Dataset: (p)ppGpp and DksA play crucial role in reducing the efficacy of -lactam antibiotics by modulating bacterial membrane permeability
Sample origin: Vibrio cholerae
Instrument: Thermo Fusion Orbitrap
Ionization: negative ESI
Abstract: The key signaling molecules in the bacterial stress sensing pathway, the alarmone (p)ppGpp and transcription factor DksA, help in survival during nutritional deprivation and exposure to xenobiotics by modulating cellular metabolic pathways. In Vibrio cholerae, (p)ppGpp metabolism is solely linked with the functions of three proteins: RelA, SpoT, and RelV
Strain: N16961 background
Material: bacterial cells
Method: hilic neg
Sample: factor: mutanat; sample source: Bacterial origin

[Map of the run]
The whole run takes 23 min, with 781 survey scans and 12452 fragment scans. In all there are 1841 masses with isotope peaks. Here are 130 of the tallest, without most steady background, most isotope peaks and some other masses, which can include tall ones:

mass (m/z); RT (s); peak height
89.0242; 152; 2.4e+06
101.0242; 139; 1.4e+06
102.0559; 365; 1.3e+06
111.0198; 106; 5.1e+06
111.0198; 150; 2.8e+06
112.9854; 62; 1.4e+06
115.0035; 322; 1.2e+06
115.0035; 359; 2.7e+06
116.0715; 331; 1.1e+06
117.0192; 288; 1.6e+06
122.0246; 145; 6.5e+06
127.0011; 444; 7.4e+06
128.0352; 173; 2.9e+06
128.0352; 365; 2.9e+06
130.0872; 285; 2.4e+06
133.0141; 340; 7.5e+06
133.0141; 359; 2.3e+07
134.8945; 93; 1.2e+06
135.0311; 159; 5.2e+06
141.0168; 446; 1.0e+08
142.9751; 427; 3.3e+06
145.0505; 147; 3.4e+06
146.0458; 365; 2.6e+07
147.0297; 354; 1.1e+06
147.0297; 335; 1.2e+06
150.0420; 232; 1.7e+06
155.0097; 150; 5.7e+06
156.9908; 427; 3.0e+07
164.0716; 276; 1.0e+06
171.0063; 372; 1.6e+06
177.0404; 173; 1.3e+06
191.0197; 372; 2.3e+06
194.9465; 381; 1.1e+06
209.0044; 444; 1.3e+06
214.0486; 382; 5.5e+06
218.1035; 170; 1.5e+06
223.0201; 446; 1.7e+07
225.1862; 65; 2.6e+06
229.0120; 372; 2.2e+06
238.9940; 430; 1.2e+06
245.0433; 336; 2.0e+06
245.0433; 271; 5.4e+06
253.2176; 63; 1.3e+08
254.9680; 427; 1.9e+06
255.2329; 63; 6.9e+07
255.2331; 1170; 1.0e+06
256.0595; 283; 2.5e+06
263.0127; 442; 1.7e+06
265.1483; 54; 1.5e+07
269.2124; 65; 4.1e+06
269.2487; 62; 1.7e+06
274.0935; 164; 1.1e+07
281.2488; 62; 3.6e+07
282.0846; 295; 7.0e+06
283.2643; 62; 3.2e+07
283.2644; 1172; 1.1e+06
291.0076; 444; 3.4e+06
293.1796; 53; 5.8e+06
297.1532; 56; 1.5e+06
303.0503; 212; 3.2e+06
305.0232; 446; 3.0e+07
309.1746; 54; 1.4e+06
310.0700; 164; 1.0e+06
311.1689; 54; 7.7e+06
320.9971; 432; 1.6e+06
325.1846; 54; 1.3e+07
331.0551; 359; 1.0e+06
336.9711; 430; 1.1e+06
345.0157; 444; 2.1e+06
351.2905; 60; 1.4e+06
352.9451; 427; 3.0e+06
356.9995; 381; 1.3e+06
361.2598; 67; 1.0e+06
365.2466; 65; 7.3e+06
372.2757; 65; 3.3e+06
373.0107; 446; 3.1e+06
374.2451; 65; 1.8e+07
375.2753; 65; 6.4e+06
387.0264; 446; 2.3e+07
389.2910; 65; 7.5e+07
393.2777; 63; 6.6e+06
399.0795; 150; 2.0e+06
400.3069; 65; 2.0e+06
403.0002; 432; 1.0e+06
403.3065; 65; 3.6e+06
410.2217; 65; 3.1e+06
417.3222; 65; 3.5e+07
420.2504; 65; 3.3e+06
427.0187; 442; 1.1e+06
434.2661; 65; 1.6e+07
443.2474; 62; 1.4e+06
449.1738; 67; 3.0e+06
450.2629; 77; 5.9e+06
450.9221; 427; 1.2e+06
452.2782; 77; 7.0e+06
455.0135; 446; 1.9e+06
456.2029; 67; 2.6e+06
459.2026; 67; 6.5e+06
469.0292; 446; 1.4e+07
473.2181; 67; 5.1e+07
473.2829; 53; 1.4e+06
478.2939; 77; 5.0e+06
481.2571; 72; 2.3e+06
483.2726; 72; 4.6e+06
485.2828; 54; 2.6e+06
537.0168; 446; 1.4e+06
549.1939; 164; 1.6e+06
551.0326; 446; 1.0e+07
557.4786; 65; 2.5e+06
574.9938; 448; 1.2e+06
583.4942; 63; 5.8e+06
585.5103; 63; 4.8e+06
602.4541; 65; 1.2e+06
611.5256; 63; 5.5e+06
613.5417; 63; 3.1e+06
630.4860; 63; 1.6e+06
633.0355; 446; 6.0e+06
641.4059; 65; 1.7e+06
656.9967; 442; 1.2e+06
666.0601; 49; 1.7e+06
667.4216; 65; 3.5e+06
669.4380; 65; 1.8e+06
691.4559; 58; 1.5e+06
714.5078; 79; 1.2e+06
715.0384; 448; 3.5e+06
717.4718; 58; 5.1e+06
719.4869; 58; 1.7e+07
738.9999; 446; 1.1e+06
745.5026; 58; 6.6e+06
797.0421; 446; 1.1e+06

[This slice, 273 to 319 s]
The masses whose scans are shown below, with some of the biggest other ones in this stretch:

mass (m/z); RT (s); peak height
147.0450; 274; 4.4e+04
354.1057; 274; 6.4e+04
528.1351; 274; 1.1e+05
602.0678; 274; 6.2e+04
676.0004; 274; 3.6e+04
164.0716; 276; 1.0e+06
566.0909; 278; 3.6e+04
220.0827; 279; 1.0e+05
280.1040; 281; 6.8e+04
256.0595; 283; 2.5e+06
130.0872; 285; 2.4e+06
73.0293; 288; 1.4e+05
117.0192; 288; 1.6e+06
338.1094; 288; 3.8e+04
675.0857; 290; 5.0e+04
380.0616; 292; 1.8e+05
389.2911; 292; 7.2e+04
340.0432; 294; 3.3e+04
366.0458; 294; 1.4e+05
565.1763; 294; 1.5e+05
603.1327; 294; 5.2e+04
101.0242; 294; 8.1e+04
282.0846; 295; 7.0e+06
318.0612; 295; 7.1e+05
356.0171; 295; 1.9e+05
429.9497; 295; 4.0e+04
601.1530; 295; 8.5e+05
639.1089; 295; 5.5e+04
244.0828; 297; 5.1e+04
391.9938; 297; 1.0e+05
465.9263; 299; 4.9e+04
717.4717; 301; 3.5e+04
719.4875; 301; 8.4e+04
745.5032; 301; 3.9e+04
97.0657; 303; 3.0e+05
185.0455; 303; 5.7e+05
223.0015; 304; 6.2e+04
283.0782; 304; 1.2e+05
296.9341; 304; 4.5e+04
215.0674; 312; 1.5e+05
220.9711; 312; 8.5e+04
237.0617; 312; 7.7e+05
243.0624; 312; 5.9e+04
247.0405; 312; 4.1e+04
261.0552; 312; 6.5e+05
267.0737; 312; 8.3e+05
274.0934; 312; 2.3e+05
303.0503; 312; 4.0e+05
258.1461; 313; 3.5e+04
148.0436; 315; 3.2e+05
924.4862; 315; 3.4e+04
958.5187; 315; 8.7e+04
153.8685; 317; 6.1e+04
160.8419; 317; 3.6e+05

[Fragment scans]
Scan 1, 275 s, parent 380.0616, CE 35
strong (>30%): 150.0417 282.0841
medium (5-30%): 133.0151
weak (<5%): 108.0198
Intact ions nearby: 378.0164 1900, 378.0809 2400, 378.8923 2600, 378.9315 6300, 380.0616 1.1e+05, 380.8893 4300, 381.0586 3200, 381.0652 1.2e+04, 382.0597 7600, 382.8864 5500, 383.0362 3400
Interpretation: Best formula C10H16N5O9P as [M-H]-; not identified further.
Fragment ions:
- 108.0198: C4H2N3O-
- 150.0417: C5H4N5O-
- 282.0841: C10H12N5O5- (loss of H3PO4)

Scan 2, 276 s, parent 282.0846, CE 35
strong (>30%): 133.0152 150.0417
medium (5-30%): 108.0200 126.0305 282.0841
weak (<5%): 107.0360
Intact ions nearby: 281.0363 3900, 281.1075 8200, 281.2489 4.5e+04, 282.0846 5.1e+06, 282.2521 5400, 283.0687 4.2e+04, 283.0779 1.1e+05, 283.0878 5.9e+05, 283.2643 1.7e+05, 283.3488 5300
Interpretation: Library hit: Guanosine; C10H13N5O5; [M-H]-; Nc1nc(=O)c2ncn(C3OC(CO)C(O)C3O)c2[nH]1. Belongs to Nucleosides, nucleotides, and analogues / Purine nucleosides.
Fragment ions:
- 107.0360: C4H3N4- (loss of C6H9NO5)
- 108.0200: C4H2N3O- (loss of C6H10N2O4)
- 126.0305: C4H4N3O2- (loss of C6H8N2O3)
- 150.0417: C5H4N5O- (piece *n1cnc2c(=O)nc(N)[nH]c21)
- 282.0841: precursor

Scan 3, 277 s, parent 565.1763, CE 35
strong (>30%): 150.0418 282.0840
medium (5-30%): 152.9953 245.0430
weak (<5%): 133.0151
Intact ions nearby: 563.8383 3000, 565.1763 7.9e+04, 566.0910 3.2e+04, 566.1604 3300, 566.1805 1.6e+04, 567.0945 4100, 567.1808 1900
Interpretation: Elutes with scan 2, and the two masses fit one molecule, C10H13N5O5, as [M-H]- there and [2M-H]- here. So this ion is probably C20H25N10O10-.
Fragment ions:
- 150.0418: C5H4N5O-

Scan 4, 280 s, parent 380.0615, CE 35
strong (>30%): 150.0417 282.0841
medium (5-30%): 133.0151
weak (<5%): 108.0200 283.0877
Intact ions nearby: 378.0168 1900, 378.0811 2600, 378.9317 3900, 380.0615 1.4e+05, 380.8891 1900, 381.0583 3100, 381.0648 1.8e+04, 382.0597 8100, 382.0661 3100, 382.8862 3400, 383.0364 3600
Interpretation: C10H15N5O9P- fits the precursor's mass; [M-H]- of C10H16N5O9P. Structure not assigned.
Fragment ions:
- 108.0200: C4H2N3O-
- 150.0417: C5H4N5O-
- 282.0841: C10H12N5O5- (loss of H3PO4)

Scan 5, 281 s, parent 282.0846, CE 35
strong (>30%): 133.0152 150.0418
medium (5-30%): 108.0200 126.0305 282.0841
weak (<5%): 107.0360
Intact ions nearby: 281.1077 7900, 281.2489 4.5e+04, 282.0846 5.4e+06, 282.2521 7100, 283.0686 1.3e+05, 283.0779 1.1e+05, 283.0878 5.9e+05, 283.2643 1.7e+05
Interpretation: Level 2: Guanosine | C10H13N5O5 | [M-H]- | n1(C2OC(CO)C(O)C2O)cnc2c(=O)nc(N)[nH]c21. Belongs to Nucleosides, nucleotides, and analogues / Purine nucleosides.
Fragment ions:
- 107.0360: C4H3N4- (loss of C6H9NO5)
- 108.0200: C4H2N3O- (loss of C6H10N2O4)
- 126.0305: C4H4N3O2- (loss of C6H8N2O3)
- 150.0418: C5H4N5O- (piece *n1cnc2c(=O)nc(N)[nH]c21)
- 282.0841: precursor

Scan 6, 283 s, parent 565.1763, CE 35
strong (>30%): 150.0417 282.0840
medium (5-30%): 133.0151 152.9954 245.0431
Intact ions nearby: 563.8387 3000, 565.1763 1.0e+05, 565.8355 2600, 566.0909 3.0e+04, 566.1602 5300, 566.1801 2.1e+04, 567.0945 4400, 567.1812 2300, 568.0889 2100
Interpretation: Comes out with scan 2, and the two masses fit one molecule, C10H13N5O5, as [M-H]- there and [2M-H]- here. So this ion is probably C20H25N10O10-.
Fragment ions:
- 150.0417: C5H4N5O-
- 245.0431: C11H7N3O4-•

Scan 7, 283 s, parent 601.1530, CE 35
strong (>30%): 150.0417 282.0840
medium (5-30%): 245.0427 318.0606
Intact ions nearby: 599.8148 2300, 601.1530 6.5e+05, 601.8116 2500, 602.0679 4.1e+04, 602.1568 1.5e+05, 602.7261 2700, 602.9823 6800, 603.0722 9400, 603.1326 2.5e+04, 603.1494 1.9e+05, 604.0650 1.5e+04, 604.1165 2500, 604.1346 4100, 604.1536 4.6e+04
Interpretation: Ion formula C20H26ClN10O10-; adduct and structure open. This ion alone may not settle the call. (p = 0.97).
Fragment ions:
- 150.0417: C5H4N5O-

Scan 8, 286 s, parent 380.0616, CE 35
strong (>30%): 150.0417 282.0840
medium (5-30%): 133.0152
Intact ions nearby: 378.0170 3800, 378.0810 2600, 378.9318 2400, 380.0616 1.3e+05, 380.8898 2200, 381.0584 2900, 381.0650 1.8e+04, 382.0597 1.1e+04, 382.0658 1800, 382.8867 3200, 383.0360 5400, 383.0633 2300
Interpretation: Formula only (level 4): C10H16N5O9P, [M-H]-.
Fragment ions:
- 150.0417: C5H4N5O-
- 282.0840: C10H12N5O5- (loss of H3PO4)

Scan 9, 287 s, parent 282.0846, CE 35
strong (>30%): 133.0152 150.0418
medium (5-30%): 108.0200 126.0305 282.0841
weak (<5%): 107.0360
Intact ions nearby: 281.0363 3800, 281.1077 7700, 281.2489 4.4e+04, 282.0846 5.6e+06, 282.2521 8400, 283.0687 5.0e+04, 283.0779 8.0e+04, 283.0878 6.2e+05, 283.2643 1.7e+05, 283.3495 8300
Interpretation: Putatively Guanosine (C10H13N5O5, [M-H]-): n1c(N)[nH]c2c(ncn2C2OC(CO)C(O)C2O)c1=O No standard was run, so an isomer is possible.
Fragment ions:
- 107.0360: C4H3N4- (loss of C6H9NO5)
- 108.0200: C4H2N3O- (loss of C6H10N2O4)
- 126.0305: C4H4N3O2- (loss of C6H8N2O3)
- 150.0418: C5H4N5O- (piece *n1cnc2c(=O)nc(N)[nH]c21)
- 282.0841: precursor

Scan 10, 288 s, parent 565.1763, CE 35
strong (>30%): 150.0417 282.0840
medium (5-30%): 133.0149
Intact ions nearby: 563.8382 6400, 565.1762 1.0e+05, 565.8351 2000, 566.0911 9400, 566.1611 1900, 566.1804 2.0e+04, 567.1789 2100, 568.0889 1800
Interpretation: Comes out with scan 2, and together they fit one molecule, C10H13N5O5, as [M-H]- there and [2M-H]- here. The ion is then C20H25N10O10-.
Fragment ions:
- 150.0417: C5H4N5O-

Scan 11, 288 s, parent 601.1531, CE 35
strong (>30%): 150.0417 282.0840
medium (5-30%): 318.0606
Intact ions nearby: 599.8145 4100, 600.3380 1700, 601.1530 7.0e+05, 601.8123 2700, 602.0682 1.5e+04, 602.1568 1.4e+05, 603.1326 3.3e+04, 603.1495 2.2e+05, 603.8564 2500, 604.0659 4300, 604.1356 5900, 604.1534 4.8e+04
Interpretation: Ion formula C20H26ClN10O10-; adduct and structure open. This ion alone may not settle the call. (p = 0.97).
Fragment ions:
- 150.0417: C5H4N5O-

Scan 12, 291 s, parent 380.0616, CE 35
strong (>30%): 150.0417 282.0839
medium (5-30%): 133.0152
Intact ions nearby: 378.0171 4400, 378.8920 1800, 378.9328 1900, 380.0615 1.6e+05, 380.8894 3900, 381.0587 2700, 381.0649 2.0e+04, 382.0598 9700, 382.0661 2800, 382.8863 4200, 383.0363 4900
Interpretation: Formula C10H16N5O9P ([M-H]-), rings plus double bonds: 6. No structure assigned.
Fragment ions:
- 150.0417: C5H4N5O-
- 282.0839: C10H12N5O5- (loss of H3PO4)

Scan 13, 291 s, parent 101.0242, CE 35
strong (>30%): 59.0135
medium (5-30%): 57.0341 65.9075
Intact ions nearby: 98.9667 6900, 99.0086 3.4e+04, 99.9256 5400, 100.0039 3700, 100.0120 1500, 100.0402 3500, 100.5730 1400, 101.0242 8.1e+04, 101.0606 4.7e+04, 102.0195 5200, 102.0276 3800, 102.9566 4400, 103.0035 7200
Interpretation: Ion formula C4H5O3-; adduct and structure open. Possibly formed in the source. (p = 1.00).
Fragment ions:
- 57.0341: C3H5O- (loss of CO2)
- 59.0135: C2H3O2- (loss of C2H2O)

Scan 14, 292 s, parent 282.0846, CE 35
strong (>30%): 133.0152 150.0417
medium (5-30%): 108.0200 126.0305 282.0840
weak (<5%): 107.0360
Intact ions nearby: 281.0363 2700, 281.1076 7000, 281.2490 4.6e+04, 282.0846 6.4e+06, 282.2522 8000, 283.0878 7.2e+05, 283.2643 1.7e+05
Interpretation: Guanosine, C10H13N5O5, [M-H]-, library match (level 2). SMILES Nc1nc(=O)c2ncn(C3OC(CO)C(O)C3O)c2[nH]1 Isomers are not excluded.
Fragment ions:
- 107.0360: C4H3N4- (loss of C6H9NO5)
- 108.0200: C4H2N3O- (loss of C6H10N2O4)
- 126.0305: C4H4N3O2- (loss of C6H8N2O3)
- 150.0417: C5H4N5O- (piece *n1cnc2c(=O)nc(N)[nH]c21)
- 282.0840: precursor

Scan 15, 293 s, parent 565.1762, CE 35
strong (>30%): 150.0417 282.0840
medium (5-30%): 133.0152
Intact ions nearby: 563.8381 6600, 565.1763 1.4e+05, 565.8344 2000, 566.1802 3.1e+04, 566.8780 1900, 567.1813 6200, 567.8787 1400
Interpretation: This mass peaks at the same time as that of scan 2, and the two masses fit one molecule, C10H13N5O5, as [M-H]- there and [2M-H]- here. That would make the ion C20H25N10O10-.
Fragment ions:
- 150.0417: C5H4N5O-

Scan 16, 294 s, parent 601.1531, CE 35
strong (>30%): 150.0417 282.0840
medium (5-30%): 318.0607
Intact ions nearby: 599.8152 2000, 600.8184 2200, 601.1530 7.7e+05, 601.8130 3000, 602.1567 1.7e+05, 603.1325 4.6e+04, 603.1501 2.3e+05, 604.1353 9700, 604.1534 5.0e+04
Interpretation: Ion formula C20H26ClN10O10-; adduct and structure open. This ion alone may not settle the call. (p = 0.97).
Fragment ions:
- 150.0417: C5H4N5O-

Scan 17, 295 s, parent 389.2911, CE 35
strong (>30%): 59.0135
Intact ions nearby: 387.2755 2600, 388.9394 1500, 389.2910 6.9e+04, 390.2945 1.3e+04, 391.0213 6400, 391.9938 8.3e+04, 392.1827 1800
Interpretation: Ion formula C21H41O6-; adduct and structure open. (p = 0.92).
Fragment ions:
- 59.0135: C2H3O2-

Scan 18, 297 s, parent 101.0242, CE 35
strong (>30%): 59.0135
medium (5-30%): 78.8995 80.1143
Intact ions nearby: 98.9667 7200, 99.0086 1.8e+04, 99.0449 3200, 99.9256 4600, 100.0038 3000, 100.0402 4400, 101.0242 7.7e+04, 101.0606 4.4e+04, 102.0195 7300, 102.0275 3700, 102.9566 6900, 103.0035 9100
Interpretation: Ion formula C4H5O3-; adduct and structure open. Possibly formed in the source. (p = 1.00).
Fragment ions:
- 59.0135: C2H3O2- (loss of C2H2O)

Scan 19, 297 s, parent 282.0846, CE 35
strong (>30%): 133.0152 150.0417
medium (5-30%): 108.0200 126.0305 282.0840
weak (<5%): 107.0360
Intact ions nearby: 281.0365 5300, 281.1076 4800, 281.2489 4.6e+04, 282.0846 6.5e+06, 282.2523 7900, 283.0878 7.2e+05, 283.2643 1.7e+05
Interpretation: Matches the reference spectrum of Guanosine. Formula C10H13N5O5, ion [M-H]-, structure Nc1nc(=O)c2ncn(C3OC(CO)C(O)C3O)c2[nH]1. Stereochemistry is not determined. Belongs to Nucleosides, nucleotides, and analogues / Purine nucleosides.
Fragment ions:
- 107.0360: C4H3N4- (loss of C6H9NO5)
- 108.0200: C4H2N3O- (loss of C6H10N2O4)
- 126.0305: C4H4N3O2- (loss of C6H8N2O3)
- 150.0417: C5H4N5O- (piece *n1cnc2c(=O)nc(N)[nH]c21)
- 282.0840: precursor

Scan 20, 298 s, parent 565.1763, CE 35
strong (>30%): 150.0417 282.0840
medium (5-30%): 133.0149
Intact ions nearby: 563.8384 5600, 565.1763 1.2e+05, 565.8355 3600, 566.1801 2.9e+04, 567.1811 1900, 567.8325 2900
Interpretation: This mass peaks at the same time as that of scan 2, and the two masses fit one molecule, C10H13N5O5, as [M-H]- there and [2M-H]- here. That would make the ion C20H25N10O10-.
Fragment ions:
- 150.0417: C5H4N5O-

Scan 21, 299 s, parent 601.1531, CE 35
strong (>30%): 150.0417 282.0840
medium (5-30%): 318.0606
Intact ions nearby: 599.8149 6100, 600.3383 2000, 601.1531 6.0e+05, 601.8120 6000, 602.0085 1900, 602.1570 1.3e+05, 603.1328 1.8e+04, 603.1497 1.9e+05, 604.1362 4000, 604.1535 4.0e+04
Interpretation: Ion formula C20H26ClN10O10-; adduct and structure open. This ion alone may not settle the call. (p = 0.97).
Fragment ions:
- 150.0417: C5H4N5O-

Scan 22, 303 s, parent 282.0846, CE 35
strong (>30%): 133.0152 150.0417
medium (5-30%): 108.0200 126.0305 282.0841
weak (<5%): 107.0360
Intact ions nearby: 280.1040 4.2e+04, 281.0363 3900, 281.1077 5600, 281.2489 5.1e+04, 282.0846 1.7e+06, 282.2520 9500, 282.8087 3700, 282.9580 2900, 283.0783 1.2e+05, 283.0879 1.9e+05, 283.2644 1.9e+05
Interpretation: C10H13N5O5, seen as [M-H]-. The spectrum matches Guanosine, Nc1nc(=O)c2ncn(C3OC(CO)C(O)C3O)c2[nH]1 (MSI level 2).
Fragment ions:
- 107.0360: C4H3N4- (loss of C6H9NO5)
- 108.0200: C4H2N3O- (loss of C6H10N2O4)
- 126.0305: C4H4N3O2- (loss of C6H8N2O3)
- 150.0417: C5H4N5O- (piece *n1cnc2c(=O)nc(N)[nH]c21)
- 282.0841: precursor

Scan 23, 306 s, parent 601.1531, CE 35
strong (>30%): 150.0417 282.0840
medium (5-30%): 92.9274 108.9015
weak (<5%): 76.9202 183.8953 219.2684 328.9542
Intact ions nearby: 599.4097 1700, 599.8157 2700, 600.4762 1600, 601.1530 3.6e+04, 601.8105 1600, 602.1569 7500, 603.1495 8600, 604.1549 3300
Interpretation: Ion formula C20H26ClN10O10-; adduct and structure open. This ion alone may not settle the call. (p = 0.93).
Fragment ions:
- 150.0417: C5H4N5O-

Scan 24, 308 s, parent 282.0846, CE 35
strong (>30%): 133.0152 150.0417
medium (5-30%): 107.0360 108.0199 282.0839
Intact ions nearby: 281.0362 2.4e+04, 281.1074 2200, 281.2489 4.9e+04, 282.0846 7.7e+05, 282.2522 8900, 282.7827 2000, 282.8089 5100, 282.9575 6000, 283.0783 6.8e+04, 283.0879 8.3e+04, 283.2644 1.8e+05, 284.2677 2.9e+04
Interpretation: C10H13N5O5, seen as [M-H]-. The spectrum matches Guanosine, C(O)C1OC(n2cnc3c(=O)nc(N)[nH]c32)C(O)C1O (MSI level 2).
Fragment ions:
- 107.0360: C4H3N4- (loss of C6H9NO5)
- 108.0199: C4H2N3O- (loss of C6H10N2O4)
- 150.0417: C5H4N5O- (piece *n1cnc2c(=O)nc(N)[nH]c21)
- 282.0839: precursor

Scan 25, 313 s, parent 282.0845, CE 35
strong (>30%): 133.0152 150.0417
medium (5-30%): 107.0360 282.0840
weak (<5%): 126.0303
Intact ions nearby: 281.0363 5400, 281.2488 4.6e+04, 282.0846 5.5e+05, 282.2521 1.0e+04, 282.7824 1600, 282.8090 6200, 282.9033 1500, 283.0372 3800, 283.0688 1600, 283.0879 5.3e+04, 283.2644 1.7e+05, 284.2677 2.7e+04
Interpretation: Neutral formula C10H13N5O5 ([M-H]-); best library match Guanosine, SMILES Nc1nc(=O)c2ncn(C3OC(CO)C(O)C3O)c2[nH]1. Class: Nucleosides, nucleotides, and analogues > Purine nucleosides.
Fragment ions:
- 107.0360: C4H3N4- (loss of C6H9NO5)
- 126.0303: C4H4N3O2- (loss of C6H8N2O3)
- 150.0417: C5H4N5O- (piece *n1cnc2c(=O)nc(N)[nH]c21)
- 282.0840: precursor

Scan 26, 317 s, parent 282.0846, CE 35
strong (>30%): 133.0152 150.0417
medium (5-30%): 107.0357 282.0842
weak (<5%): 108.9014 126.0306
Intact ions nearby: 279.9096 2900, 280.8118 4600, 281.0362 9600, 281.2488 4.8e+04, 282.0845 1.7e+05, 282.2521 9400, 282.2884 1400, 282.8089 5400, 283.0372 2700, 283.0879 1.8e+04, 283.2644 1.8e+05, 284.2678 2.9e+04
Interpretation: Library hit: Guanosine; C10H13N5O5; [M-H]-; Nc1nc(=O)c2ncn(C3OC(CO)C(O)C3O)c2[nH]1.
Fragment ions:
- 107.0357: C4H3N4- (loss of C6H9NO5)
- 126.0306: C4H4N3O2- (loss of C6H8N2O3)
- 150.0417: C5H4N5O- (piece *n1cnc2c(=O)nc(N)[nH]c21)
- 282.0842: precursor

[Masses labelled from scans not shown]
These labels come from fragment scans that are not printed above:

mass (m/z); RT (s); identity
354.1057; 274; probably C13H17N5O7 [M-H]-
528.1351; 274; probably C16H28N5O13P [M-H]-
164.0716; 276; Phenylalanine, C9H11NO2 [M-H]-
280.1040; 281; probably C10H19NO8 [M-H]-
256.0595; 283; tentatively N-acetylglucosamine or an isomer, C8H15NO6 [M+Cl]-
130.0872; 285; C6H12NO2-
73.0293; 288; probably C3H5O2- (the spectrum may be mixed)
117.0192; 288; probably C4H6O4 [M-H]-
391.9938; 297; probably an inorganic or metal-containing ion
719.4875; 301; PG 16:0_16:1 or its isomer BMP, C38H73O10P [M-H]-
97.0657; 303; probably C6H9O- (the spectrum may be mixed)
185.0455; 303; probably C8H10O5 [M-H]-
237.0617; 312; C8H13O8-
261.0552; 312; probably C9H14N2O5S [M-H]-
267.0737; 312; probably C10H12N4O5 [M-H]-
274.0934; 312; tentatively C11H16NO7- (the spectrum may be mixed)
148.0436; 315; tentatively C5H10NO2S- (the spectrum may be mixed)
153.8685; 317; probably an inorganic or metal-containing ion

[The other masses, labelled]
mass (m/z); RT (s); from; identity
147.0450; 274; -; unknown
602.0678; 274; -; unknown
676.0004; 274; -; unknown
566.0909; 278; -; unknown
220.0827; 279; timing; probably [M-H]- of the molecule that gives 256.0595 (tentatively N-acetylglucosamine or an isomer)
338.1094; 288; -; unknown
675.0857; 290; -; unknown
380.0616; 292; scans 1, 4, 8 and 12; probably C10H16N5O9P [M-H]-
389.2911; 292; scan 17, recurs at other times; C21H41O6- (perhaps background, or a peak's tail)
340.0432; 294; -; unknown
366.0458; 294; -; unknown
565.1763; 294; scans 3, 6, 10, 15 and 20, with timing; probably [2M-H]- of the molecule that gives 282.0846 (putatively Guanosine)
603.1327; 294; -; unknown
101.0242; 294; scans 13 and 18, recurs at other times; C4H5O3- (perhaps background, or a peak's tail)
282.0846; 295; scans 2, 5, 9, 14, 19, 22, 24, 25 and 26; putatively Guanosine, C10H13N5O5 [M-H]-
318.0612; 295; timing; probably [M+Cl]- of the molecule that gives 282.0846 (putatively Guanosine)
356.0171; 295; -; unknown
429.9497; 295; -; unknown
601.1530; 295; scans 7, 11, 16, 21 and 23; probably C20H26ClN10O10-
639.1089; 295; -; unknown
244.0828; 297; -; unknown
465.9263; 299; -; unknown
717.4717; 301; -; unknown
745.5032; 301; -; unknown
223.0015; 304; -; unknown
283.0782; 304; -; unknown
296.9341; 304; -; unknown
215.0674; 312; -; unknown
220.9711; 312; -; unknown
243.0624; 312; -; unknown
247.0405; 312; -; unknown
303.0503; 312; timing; probably [M+Cl]- of the molecule that gives 267.0737 (C10H12N4O5)
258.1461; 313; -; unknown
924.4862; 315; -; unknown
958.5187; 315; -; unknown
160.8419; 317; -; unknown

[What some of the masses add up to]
- At 283 s, 2 masses probably come from one molecule, tentatively N-acetylglucosamine or an isomer (C8H15NO6): 256.0595 [M+Cl]- and 220.0827 [M-H]-.
- At 295 s, 3 masses probably come from one molecule, putatively Guanosine (C10H13N5O5): 282.0846 [M-H]-, 318.0612 [M+Cl]- and 565.1763 [2M-H]-.
- At 312 s, 2 masses probably come from one molecule, C10H12N4O5: 267.0737 [M-H]- and 303.0503 [M+Cl]-.